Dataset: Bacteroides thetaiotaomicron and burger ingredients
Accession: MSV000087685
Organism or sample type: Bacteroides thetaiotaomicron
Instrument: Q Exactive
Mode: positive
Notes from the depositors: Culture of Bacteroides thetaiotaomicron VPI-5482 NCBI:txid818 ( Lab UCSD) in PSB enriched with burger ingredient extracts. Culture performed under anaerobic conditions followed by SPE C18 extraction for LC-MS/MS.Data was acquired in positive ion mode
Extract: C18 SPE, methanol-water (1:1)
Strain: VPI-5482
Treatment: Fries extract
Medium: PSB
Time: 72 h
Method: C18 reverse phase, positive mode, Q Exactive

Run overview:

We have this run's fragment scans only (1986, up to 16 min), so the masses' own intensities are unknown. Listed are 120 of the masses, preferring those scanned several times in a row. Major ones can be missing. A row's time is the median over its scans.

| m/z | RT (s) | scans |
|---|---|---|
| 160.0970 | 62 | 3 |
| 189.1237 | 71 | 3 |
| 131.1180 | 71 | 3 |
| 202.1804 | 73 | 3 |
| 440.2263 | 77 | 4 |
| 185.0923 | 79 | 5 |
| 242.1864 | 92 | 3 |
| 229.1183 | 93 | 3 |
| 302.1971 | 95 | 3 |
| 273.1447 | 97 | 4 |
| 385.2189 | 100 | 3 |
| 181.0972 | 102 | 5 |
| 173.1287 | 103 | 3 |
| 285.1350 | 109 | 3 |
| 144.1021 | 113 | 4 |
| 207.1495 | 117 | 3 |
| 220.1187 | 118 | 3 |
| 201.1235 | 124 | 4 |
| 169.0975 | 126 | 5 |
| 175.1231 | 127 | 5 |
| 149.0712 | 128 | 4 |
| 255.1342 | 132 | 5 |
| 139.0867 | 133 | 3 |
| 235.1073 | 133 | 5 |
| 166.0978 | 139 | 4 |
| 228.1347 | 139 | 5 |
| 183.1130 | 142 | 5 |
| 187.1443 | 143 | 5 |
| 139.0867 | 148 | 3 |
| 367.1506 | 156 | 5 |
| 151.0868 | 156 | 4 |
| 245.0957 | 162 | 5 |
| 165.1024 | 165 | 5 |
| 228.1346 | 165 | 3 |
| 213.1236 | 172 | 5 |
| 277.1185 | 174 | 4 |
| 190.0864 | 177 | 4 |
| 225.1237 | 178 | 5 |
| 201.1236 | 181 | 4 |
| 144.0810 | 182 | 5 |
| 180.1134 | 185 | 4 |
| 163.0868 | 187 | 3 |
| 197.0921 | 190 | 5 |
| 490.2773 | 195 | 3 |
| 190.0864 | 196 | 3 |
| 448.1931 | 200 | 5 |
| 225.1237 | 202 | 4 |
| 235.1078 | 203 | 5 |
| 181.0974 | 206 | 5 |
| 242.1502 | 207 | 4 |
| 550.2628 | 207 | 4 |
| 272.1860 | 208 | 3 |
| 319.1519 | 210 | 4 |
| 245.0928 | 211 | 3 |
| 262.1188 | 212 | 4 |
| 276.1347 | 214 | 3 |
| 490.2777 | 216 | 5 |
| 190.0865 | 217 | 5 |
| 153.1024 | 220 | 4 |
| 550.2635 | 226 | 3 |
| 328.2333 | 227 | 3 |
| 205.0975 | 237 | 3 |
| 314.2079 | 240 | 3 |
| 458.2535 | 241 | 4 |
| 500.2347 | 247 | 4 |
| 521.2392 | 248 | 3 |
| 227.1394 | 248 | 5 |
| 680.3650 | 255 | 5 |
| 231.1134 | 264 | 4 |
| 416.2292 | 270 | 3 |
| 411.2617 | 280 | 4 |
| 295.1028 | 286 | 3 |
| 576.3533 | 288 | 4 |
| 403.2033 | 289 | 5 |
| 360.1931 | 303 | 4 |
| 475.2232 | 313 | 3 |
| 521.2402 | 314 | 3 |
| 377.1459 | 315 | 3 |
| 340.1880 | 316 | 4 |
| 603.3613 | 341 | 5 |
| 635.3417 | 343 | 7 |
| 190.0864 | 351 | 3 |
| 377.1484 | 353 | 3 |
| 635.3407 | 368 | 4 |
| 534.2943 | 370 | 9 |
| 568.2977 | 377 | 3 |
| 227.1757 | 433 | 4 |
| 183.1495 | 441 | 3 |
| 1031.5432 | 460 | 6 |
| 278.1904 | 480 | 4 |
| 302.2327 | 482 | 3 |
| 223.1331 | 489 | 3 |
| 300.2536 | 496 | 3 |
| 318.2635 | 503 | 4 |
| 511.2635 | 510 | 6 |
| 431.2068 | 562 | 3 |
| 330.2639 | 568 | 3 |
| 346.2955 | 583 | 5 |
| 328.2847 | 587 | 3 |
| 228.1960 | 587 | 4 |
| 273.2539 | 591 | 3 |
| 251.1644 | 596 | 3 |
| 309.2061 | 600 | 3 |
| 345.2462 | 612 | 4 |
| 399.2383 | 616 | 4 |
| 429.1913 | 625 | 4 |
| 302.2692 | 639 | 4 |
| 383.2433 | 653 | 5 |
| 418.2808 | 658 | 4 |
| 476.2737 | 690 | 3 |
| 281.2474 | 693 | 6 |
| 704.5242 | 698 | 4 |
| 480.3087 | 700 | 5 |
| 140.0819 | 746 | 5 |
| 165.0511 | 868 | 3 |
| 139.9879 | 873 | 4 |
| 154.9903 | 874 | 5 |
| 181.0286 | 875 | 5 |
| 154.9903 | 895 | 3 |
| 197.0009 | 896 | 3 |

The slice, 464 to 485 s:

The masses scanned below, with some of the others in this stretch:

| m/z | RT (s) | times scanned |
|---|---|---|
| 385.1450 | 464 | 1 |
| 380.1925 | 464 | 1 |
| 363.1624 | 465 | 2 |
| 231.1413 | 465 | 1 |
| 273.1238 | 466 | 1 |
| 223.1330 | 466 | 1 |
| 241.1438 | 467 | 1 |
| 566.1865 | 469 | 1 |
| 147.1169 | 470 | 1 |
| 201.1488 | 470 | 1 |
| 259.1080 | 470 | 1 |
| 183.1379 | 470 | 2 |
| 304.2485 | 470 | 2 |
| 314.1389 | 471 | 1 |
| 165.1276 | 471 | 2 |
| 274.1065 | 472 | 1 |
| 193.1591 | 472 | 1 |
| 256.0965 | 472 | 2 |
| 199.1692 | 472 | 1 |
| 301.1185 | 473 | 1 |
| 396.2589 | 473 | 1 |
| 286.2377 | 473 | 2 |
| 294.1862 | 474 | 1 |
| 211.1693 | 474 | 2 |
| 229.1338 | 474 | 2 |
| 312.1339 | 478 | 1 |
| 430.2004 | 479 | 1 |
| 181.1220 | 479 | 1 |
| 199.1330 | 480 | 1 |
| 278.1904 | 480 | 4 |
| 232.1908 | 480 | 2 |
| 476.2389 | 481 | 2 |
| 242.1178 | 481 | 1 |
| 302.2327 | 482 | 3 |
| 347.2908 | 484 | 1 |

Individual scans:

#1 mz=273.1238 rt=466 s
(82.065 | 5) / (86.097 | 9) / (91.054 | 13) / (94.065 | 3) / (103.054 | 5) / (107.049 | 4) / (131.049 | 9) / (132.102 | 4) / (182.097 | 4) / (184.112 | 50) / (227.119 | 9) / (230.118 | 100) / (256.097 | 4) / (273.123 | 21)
Ion C15H17N2O3+, likely [M+H]+ of C15H16N2O3; structure open.
Peaks: 273.123 = C15H17N2O3+ precursor; 230.118 = C14H16NO2+ (loss of HNCO); 227.119 = C14H15N2O+ (loss of CH2O2); 184.112 = C13H14N+ (loss of C2H3NO3); 182.097 = C13H12N+ (loss of C2H5NO3); 131.049 = C9H7O+; 103.054 = C8H7+; 91.054 = C7H7+; 86.097 = C5H12N+; 82.065 = C5H8N+

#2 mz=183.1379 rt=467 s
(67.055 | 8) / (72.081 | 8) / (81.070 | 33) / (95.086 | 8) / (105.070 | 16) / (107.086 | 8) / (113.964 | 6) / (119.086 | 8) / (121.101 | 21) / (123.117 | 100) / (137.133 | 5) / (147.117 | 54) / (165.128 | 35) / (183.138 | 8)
Ion formula C11H19O2+; adduct and structure open.
Peaks: 183.138 = C11H19O2+ precursor; 165.128 = C11H17O+ (loss of H2O); 147.117 = C11H15+ (loss of 2 H2O); 137.133 = C10H17+ (loss of CH2O2); 123.117 = C9H15+ (loss of C2H4O2); 121.101 = C9H13+ (loss of C2H6O2); 119.086 = C9H11+; 107.086 = C8H11+ (loss of C3H8O2); 105.070 = C8H9+; 95.086 = C7H11+ (loss of C4H8O2); 81.070 = C6H9+; 67.055 = C5H7+

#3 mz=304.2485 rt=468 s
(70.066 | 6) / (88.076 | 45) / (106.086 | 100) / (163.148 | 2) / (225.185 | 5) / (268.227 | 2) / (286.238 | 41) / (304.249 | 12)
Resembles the [M+H]+ spectrum of a known compound (O=C(CCCCCCCCCO)N(CCO)CCO, m/z 276.2169); the precursor differs by +C2H4. Likely C16H33NO4, observed as [M+H]+. Suggests C2H4 more (chain two carbons longer, or two methyls). The formula is firmer than the structure.
Peaks: 304.249 = C16H34NO4+ precursor; 286.238 = C16H32NO3+ (loss of H2O); 268.227 = C16H30NO2+ (loss of 2 H2O); 163.148 = C12H19+; 106.086 = C4H12NO2+; 88.076 = C4H10NO+; 70.066 = C4H8N+

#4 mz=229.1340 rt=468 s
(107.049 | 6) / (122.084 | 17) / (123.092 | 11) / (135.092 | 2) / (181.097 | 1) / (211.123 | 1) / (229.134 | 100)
Ion C14H17N2O+, likely [M+H]+ of C14H16N2O; structure open.
Peaks: 229.134 = C14H17N2O+ precursor; 211.123 = C14H15N2+ (loss of H2O); 135.092 = C8H11N2+ (loss of C6H6O); 123.092 = C7H11N2+; 122.084 = C7H10N2+•; 107.049 = C7H7O+

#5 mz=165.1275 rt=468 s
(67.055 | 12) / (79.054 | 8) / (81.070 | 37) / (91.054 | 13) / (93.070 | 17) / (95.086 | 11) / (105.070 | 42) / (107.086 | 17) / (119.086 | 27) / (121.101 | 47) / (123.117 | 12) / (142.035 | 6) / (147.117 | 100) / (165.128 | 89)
Ion formula C11H17O+; adduct and structure open. Likely class: Organooxygen compounds.
Peaks: 165.128 = C11H17O+ precursor; 147.117 = C11H15+ (loss of H2O); 123.117 = C9H15+ (loss of C2H2O); 121.101 = C9H13+ (loss of C2H4O); 119.086 = C9H11+ (loss of C2H6O); 107.086 = C8H11+ (loss of C3H6O); 105.070 = C8H9+ (loss of C3H8O); 95.086 = C7H11+ (loss of C4H6O); 93.070 = C7H9+ (loss of C4H8O); 91.054 = C7H7+ (loss of C4H10O); 81.070 = C6H9+ (loss of C5H8O); 79.054 = C6H7+ (loss of C5H10O); 67.055 = C5H7+ (loss of C6H10O)

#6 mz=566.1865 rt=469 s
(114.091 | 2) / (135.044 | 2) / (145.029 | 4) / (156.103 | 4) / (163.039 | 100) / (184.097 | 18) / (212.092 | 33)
Ranked ion formulas (unconfirmed): C26H32NO13+ 0.75. If right, neutral C26H28O13, [M+NH4]+. If C26H32NO13+: peaks explained: 212.092 C10H14NO4+, 184.097 C9H14NO3+, 163.039 C9H7O3+, 145.029 C9H5O2+.

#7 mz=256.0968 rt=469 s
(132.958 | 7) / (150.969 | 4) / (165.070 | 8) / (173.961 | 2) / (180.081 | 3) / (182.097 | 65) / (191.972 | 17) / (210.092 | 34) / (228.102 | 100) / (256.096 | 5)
Ion formula C15H14NO3+; adduct and structure open.
Peaks: 256.096 = C15H14NO3+ precursor; 228.102 = C14H14NO2+ (loss of CO); 210.092 = C14H12NO+ (loss of CH2O2); 182.097 = C13H12N+ (loss of C2H2O3); 165.070 = C13H9+ (loss of C2H5NO3)
Chance of each structure for C15H13NO3 [M+H]+: O=Cc1ccc2n1C(Cc1ccccc1)C(=O)OC2 0.38; none of these 0.62

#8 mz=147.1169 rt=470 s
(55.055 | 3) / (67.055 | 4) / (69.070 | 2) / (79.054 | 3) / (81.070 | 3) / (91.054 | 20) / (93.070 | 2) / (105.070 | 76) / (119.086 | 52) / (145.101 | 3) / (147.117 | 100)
Ion formula C11H15+; adduct and structure open.
Peaks: 147.117 = C11H15+ precursor; 119.086 = C9H11+ (loss of C2H4); 105.070 = C8H9+ (loss of C3H6); 91.054 = C7H7+ (loss of C4H8); 81.070 = C6H9+ (loss of C5H6); 67.055 = C5H7+ (loss of C6H8)

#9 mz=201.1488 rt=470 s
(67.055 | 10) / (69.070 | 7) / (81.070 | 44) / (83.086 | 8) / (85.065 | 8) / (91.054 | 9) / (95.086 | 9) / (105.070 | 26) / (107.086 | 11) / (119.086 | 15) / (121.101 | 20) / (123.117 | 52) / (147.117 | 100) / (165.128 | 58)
Ion C11H21O3+, likely [M+H]+ of C11H20O3; structure open.
Peaks: 165.128 = C11H17O+ (loss of 2 H2O); 147.117 = C11H15+ (loss of 3 H2O); 123.117 = C9H15+ (loss of C2H6O3); 121.101 = C9H13+; 119.086 = C9H11+; 107.086 = C8H11+; 105.070 = C8H9+; 95.086 = C7H11+; 91.054 = C7H7+; 85.065 = C5H9O+; 83.086 = C6H11+; 81.070 = C6H9+; 69.070 = C5H9+; 67.055 = C5H7+

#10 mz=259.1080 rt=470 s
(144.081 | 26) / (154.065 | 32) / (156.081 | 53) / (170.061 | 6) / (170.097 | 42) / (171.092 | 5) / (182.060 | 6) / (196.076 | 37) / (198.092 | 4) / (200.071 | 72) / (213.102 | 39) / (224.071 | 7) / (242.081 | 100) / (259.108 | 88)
Ion formula C14H15N2O3+; adduct and structure open. Likely class: Carboxylic acids and derivatives.
Peaks: 259.108 = C14H15N2O3+ precursor; 242.081 = C14H12NO3+ (loss of NH3); 224.071 = C14H10NO2+ (loss of H2O + NH3); 213.102 = C13H13N2O+ (loss of CH2O2); 200.071 = C12H10NO2+ (loss of C2H5NO); 198.092 = C13H12NO+ (loss of CH3NO2); 196.076 = C13H10NO+ (loss of CH5NO2); 182.060 = C12H8NO+ (loss of C2H7NO2); 171.092 = C11H11N2+ (loss of C3H4O3); 170.097 = C12H12N+ (loss of C2H3NO3); 170.061 = C11H8NO+ (loss of C3H7NO2); 156.081 = C11H10N+; 154.065 = C11H8N+; 144.081 = C10H10N+

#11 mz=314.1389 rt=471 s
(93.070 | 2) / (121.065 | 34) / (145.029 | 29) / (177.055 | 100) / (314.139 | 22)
Ion formula C18H20NO4+; adduct and structure open. Likely class: Phenols.
Peaks: 314.139 = C18H20NO4+ precursor; 177.055 = C10H9O3+; 145.029 = C9H5O2+; 121.065 = C8H9O+

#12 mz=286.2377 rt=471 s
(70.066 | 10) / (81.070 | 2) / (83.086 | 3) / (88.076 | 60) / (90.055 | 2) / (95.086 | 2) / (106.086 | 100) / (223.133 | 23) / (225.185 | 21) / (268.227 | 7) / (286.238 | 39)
Elutes with scan 3, and the two masses fit one molecule, C16H33NO4, as [M+H]+ there and [M+H-H2O]+ here. The ion is then C16H32NO3+.
Peaks: 286.238 = C16H32NO3+ precursor; 268.227 = C16H30NO2+ (loss of H2O); 225.185 = C14H25O2+ (loss of C2H7NO); 106.086 = C4H12NO2+; 88.076 = C4H10NO+; 70.066 = C4H8N+

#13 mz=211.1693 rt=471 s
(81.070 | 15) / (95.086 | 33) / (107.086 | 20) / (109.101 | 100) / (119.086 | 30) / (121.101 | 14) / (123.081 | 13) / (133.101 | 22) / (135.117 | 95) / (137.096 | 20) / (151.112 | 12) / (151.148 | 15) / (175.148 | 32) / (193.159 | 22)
Ion C13H23O2+, likely [M+H]+ of C13H22O2; structure open.
Peaks: 193.159 = C13H21O+ (loss of H2O); 175.148 = C13H19+ (loss of 2 H2O); 151.148 = C11H19+ (loss of C2H4O2); 151.112 = C10H15O+ (loss of C3H8O); 137.096 = C9H13O+ (loss of C4H10O); 135.117 = C10H15+ (loss of C3H8O2); 133.101 = C10H13+; 123.081 = C8H11O+ (loss of C5H12O); 121.101 = C9H13+ (loss of C4H10O2); 109.101 = C8H13+; 107.086 = C8H11+; 95.086 = C7H11+; 81.070 = C6H9+

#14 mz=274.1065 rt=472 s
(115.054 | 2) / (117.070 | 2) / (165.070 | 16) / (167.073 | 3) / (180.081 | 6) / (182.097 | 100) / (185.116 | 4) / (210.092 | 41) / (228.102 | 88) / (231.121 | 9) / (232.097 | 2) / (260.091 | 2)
Ion C15H16NO4+; neutral C15H15NO4, RDBE 9; structure open.
Peaks: 228.102 = C14H14NO2+ (loss of CH2O2); 210.092 = C14H12NO+ (loss of CH2O2 + H2O); 182.097 = C13H12N+ (loss of C2H4O4); 180.081 = C13H10N+ (loss of C2H6O4); 165.070 = C13H9+

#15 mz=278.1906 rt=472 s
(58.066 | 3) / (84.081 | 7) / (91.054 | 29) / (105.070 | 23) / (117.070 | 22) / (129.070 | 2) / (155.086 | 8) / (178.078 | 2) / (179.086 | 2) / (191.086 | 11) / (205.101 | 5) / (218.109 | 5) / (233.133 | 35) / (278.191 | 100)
Amitriptyline, C20H23N, [M+H]+, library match (level 2). SMILES CN(C)CCC=C1c2ccccc2CCc2ccccc21. (Benzenoids > Dibenzocycloheptenes).
Peaks: 278.191 = C20H24N+ precursor; 233.133 = C18H17+ (loss of C2H7N); 218.109 = C17H14+•; 205.101 = C16H13+ (*C=C1c2ccccc2CCc2ccccc21); 191.086 = C15H11+ (loss of C5H13N); 179.086 = C14H11+ (loss of C6H13N); 155.086 = C12H11+; 129.070 = C10H9+; 117.070 = C9H9+; 105.070 = C8H9+; 91.054 = C7H7+ benzyl/tropylium; 84.081 = C5H10N+; 58.066 = C3H8N+ dimethyliminium

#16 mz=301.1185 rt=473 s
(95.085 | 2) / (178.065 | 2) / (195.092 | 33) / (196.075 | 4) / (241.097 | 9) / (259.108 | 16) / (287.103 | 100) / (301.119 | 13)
Ion C16H17N2O4+, likely [M+H]+ of C16H16N2O4; structure open.
Peaks: 301.119 = C16H17N2O4+ precursor; 287.103 = C15H15N2O4+ (loss of CH2); 259.108 = C14H15N2O3+ (loss of C2H2O); 241.097 = C14H13N2O2+ (loss of C2H4O2); 196.075 = C13H10NO+; 195.092 = C13H11N2+
Chance of each structure for C16H16N2O4 [M+H]+: COC(=O)c1ccc(NC(Cc2ccccc2)C(=O)O)cn1 (in silico) 0.16; none of these 0.84

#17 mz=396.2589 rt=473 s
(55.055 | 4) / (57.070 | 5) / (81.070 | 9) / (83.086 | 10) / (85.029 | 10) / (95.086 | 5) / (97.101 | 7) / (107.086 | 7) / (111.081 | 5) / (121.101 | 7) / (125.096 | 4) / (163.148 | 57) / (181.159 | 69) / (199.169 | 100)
Ion C18H38NO8+, likely [M+NH4]+ of C18H34O8; structure open. Likely class: Fatty Acyls.
Peaks: 199.169 = C12H23O2+; 181.159 = C12H21O+; 163.148 = C12H19+; 125.096 = C8H13O+; 121.101 = C9H13+; 111.081 = C7H11O+; 107.086 = C8H11+; 97.101 = C7H13+; 95.086 = C7H11+; 85.029 = C4H5O2+; 83.086 = C6H11+; 81.070 = C6H9+; 57.070 = C4H9+

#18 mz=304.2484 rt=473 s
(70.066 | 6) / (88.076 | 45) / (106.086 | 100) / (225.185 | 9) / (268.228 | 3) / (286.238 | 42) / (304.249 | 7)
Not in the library, but it fragments like a known compound (O=C(CCCCCCCCCO)N(CCO)CCO) offset by +28.0313 = +C2H4. Likely C16H33NO4, observed as [M+H]+. Suggests C2H4 more (chain two carbons longer, or two methyls). Treat the relationship as a lead only.
Peaks: 304.249 = C16H34NO4+ precursor; 286.238 = C16H32NO3+ (loss of H2O); 268.228 = C16H30NO2+ (loss of 2 H2O); 106.086 = C4H12NO2+; 88.076 = C4H10NO+; 70.066 = C4H8N+

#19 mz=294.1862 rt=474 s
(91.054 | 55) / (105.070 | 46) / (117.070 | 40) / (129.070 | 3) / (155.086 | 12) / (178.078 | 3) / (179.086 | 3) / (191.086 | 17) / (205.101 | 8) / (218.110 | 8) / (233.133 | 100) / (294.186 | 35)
Ion formula C20H24NO+; adduct and structure open. Likely class: Dibenzocycloheptenes.
Peaks: 294.186 = C20H24NO+ precursor; 233.133 = C18H17+ (loss of C2H7NO); 205.101 = C16H13+ (loss of C4H11NO); 191.086 = C15H11+; 155.086 = C12H11+; 117.070 = C9H9+; 105.070 = C8H9+; 91.054 = C7H7+

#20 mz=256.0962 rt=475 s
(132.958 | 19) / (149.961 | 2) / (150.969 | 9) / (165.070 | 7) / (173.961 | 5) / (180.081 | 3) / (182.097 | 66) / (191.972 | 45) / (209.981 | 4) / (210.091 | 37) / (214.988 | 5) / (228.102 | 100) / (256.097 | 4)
Ion formula C15H14NO3+; adduct and structure open.
Peaks: 256.097 = C15H14NO3+ precursor; 228.102 = C14H14NO2+ (loss of CO); 210.091 = C14H12NO+ (loss of CH2O2); 182.097 = C13H12N+ (loss of C2H2O3); 165.070 = C13H9+ (loss of C2H5NO3)
Chance of each structure for C15H13NO3 [M+H]+: O=Cc1ccc2n1C(Cc1ccccc1)C(=O)OC2 0.38; none of these 0.62

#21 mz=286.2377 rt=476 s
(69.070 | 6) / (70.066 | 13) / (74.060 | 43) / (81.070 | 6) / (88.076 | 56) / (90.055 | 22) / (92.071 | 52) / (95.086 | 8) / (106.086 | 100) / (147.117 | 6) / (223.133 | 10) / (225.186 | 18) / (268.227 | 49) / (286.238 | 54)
Appears at about the same time as scan 3, and together they fit one molecule, C16H33NO4, as [M+H]+ there and [M+H-H2O]+ here. So this ion is probably C16H32NO3+.
Peaks: 286.238 = C16H32NO3+ precursor; 268.227 = C16H30NO2+ (loss of H2O); 225.186 = C14H25O2+ (loss of C2H7NO); 147.117 = C11H15+; 106.086 = C4H12NO2+; 95.086 = C7H11+; 92.071 = C3H10NO2+; 90.055 = C3H8NO2+; 88.076 = C4H10NO+; 81.070 = C6H9+; 74.060 = C3H8NO+; 70.066 = C4H8N+; 69.070 = C5H9+

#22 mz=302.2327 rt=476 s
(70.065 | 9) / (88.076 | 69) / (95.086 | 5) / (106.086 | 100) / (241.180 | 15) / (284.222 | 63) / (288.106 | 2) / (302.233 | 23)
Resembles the [M+H]+ spectrum of Lauryl diethanolamide (CCCCCCCCCCCC(=O)N(CCO)CCO, m/z 288.2533); the precursor differs by +O -H2. Formula C16H31NO4, [M+H]+. Probably CH2 oxidized to a carbonyl; the site is not known. The scaffold is a hypothesis.
Peaks: 302.233 = C16H32NO4+ precursor; 284.222 = C16H30NO3+ (loss of H2O); 241.180 = C14H25O3+ (loss of C2H7NO); 106.086 = C4H12NO2+; 95.086 = C7H11+; 88.076 = C4H10NO+; 70.065 = C4H8N+

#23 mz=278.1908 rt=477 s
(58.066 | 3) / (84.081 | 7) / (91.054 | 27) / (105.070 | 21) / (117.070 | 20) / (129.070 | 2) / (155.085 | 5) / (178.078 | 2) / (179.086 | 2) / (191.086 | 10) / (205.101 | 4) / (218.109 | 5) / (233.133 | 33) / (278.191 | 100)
Neutral formula C20H23N ([M+H]+); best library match Amitriptyline, SMILES CN(C)CCC=C1c2ccccc2CCc2ccccc21. Belongs to Benzenoids > Dibenzocycloheptenes.
Peaks: 278.191 = C20H24N+ precursor; 233.133 = C18H17+ (loss of C2H7N); 218.109 = C17H14+•; 205.101 = C16H13+ (*C=C1c2ccccc2CCc2ccccc21); 191.086 = C15H11+ (loss of C5H13N); 179.086 = C14H11+ (loss of C6H13N); 155.085 = C12H11+; 129.070 = C10H9+; 117.070 = C9H9+; 105.070 = C8H9+; 91.054 = C7H7+ benzyl/tropylium; 84.081 = C5H10N+; 58.066 = C3H8N+ dimethyliminium

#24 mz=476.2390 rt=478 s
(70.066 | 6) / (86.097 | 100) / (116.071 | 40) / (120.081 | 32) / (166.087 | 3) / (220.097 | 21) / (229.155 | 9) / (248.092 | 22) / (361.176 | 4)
Ion C24H34N3O7+, likely [M+H]+ of C24H33N3O7; structure open. Likely class: Carboxylic acids and derivatives.
Peaks: 248.092 = C13H14NO4+; 229.155 = C11H21N2O3+; 220.097 = C12H14NO3+; 120.081 = C8H10N+; 116.071 = C5H10NO2+; 86.097 = C5H12N+; 70.066 = C4H8N+
Chance of each structure for C24H33N3O7 [M+H]+: CC(C)CC(NC(=O)C(Cc1ccccc1)NC(=O)CCC(=O)O)C(=O)N1CCCC1C(=O)O (in silico) 0.13; CCC(C)C(NC(=O)C(Cc1ccccc1)NC(=O)CCC(=O)O)C(=O)N1CCCC1C(=O)O (in silico) 0.10; none of these 0.77

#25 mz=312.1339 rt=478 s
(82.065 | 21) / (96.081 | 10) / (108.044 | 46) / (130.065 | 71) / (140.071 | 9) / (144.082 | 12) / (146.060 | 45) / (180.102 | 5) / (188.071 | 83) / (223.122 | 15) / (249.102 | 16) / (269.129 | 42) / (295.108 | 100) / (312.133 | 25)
Tentative composition C17H18N3O3+.
Peaks: 312.133 = C17H18N3O3+ precursor; 295.108 = C17H15N2O3+ (loss of NH3); 269.129 = C16H17N2O2+ (loss of HNCO); 249.102 = C16H13N2O+ (loss of CH5NO2); 223.122 = C15H15N2+ (loss of C2H3NO3); 188.071 = C11H10NO2+; 180.102 = C10H14NO2+; 146.060 = C9H8NO+; 144.082 = C10H10N+; 140.071 = C7H10NO2+; 130.065 = C9H8N+; 108.044 = C6H6NO+; 96.081 = C6H10N+; 82.065 = C5H8N+

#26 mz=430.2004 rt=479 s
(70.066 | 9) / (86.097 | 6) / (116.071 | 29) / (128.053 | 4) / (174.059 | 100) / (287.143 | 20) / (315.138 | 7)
Ion C19H32N3O6S+, likely [M+H]+ of C19H31N3O6S; structure open. Likely class: Carboxylic acids and derivatives.
Peaks: 315.138 = C14H23N2O4S+; 287.143 = C13H23N2O3S+; 174.059 = C7H12NO2S+; 116.071 = C5H10NO2+; 86.097 = C5H12N+; 70.066 = C4H8N+

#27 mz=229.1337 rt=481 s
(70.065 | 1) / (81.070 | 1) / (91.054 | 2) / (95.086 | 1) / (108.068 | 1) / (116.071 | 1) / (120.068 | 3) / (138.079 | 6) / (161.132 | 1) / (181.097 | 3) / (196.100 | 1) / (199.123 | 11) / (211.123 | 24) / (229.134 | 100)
Ion C14H17N2O+, likely [M+H]+ of C14H16N2O; structure open.
Peaks: 229.134 = C14H17N2O+ precursor; 211.123 = C14H15N2+ (loss of H2O); 199.123 = C13H15N2+ (loss of CH2O); 161.132 = C12H17+ (loss of C2N2O); 138.079 = C7H10N2O+•; 120.068 = C7H8N2+•; 95.086 = C7H11+; 91.054 = C7H7+; 81.070 = C6H9+; 70.065 = C4H8N+

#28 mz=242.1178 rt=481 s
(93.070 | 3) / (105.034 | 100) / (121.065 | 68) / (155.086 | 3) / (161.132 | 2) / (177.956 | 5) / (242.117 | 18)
Ion formula C15H16NO2+; adduct and structure open. Likely class: Phenols.
Peaks: 242.117 = C15H16NO2+ precursor; 121.065 = C8H9O+; 105.034 = C7H5O+

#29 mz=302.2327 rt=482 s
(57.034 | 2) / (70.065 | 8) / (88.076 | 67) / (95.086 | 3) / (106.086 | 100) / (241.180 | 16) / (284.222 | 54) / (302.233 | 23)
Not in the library, but it fragments like Lauryl diethanolamide (CCCCCCCCCCCC(=O)N(CCO)CCO) offset by +13.9793 = +O -H2. That gives C16H31NO4 ([M+H]+). Suggests CH2 oxidized to a carbonyl. Treat the relationship as a lead only.
Peaks: 302.233 = C16H32NO4+ precursor; 284.222 = C16H30NO3+ (loss of H2O); 241.180 = C14H25O3+ (loss of C2H7NO); 106.086 = C4H12NO2+; 95.086 = C7H11+; 88.076 = C4H10NO+; 70.065 = C4H8N+

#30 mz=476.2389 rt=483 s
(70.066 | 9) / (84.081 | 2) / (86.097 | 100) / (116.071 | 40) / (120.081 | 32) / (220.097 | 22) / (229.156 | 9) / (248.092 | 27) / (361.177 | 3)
Ion C24H34N3O7+, likely [M+H]+ of C24H33N3O7; structure open. Likely class: Carboxylic acids and derivatives.
Peaks: 248.092 = C13H14NO4+; 229.156 = C11H21N2O3+; 220.097 = C12H14NO3+; 120.081 = C8H10N+; 116.071 = C5H10NO2+; 86.097 = C5H12N+; 70.066 = C4H8N+
Chance of each structure for C24H33N3O7 [M+H]+: CC(C)CC(NC(=O)C(Cc1ccccc1)NC(=O)CCC(=O)O)C(=O)N1CCCC1C(=O)O (in silico) 0.13; CCC(C)C(NC(=O)C(Cc1ccccc1)NC(=O)CCC(=O)O)C(=O)N1CCCC1C(=O)O (in silico) 0.10; none of these 0.77

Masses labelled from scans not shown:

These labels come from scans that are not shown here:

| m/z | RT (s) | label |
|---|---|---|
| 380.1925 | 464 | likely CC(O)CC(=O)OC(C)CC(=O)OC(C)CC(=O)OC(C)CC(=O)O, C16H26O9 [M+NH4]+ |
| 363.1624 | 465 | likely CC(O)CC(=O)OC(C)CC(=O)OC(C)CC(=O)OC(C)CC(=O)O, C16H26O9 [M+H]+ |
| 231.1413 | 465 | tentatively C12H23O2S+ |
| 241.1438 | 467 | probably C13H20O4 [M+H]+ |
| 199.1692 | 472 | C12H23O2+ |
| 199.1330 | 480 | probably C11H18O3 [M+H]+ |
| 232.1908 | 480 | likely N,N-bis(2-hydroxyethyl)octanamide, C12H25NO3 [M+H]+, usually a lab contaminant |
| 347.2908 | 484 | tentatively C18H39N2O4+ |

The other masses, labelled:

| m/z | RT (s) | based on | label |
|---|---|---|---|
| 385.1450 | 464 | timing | probably [M+Na]+ of the molecule that gives 363.1624 (C16H26O9) |
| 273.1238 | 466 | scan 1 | probably C15H16N2O3 [M+H]+ |
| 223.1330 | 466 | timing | probably [M+H-H2O]+ of the molecule that gives 241.1438 (C13H20O4) |
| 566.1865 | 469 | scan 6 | unknown |
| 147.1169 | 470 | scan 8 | C11H15+ |
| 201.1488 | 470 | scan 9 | probably C11H20O3 [M+H]+ |
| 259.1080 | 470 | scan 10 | C14H15N2O3+ |
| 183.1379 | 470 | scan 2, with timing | probably [M+H-H2O]+ of the molecule that gives 201.1488 (C11H20O3) |
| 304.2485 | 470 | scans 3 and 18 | probably C16H33NO4 [M+H]+ |
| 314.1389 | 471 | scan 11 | C18H20NO4+ |
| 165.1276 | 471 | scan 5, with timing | probably [M+H-2H2O]+ of the molecule that gives 201.1488 (C11H20O3) |
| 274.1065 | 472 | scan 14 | C15H16NO4+ |
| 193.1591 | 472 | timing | probably [M+H-H2O]+ of the molecule that gives 211.1693 (C13H22O2) |
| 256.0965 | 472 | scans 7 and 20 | C15H14NO3+ |
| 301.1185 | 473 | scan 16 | probably C16H16N2O4 [M+H]+ |
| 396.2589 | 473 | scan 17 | probably C18H34O8 [M+NH4]+ |
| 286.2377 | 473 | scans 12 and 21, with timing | probably [M+H-H2O]+ of the molecule that gives 304.2485 (C16H33NO4) |
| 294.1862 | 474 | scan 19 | C20H24NO+ |
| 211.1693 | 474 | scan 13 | probably C13H22O2 [M+H]+ |
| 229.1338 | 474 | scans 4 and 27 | probably C14H16N2O [M+H]+ |
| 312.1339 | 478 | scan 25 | tentatively C17H18N3O3+ |
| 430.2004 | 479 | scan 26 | probably C19H31N3O6S [M+H]+ |
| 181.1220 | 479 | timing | probably [M+H-H2O]+ of the molecule that gives 199.1330 (C11H18O3) |
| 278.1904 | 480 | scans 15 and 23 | putatively Amitriptyline, C20H23N [M+H]+ |
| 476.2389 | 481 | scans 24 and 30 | probably C24H33N3O7 [M+H]+ |
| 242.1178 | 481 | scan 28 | C15H16NO2+ |
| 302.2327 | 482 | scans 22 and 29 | probably C16H31NO4 [M+H]+ |

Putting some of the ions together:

- At 465 s, 2 masses probably come from one molecule, likely CC(O)CC(=O)OC(C)CC(=O)OC(C)CC(=O)OC(C)CC(=O)O (C16H26O9): 363.1624 [M+H]+ and 385.1450 [M+Na]+.
- At 467 s, 2 masses probably come from one molecule, C13H20O4: 241.1438 [M+H]+ and 223.1330 [M+H-H2O]+.
- At 470 s, 3 masses probably come from one molecule, C11H20O3: 201.1488 [M+H]+, 183.1379 [M+H-H2O]+ and 165.1276 [M+H-2H2O]+.
- At 470 s, 2 masses probably come from one molecule, C16H33NO4: 304.2485 [M+H]+ and 286.2377 [M+H-H2O]+.
- At 474 s, 2 masses probably come from one molecule, C13H22O2: 211.1693 [M+H]+ and 193.1591 [M+H-H2O]+.
- At 480 s, 2 masses probably come from one molecule, C11H18O3: 199.1330 [M+H]+ and 181.1220 [M+H-H2O]+.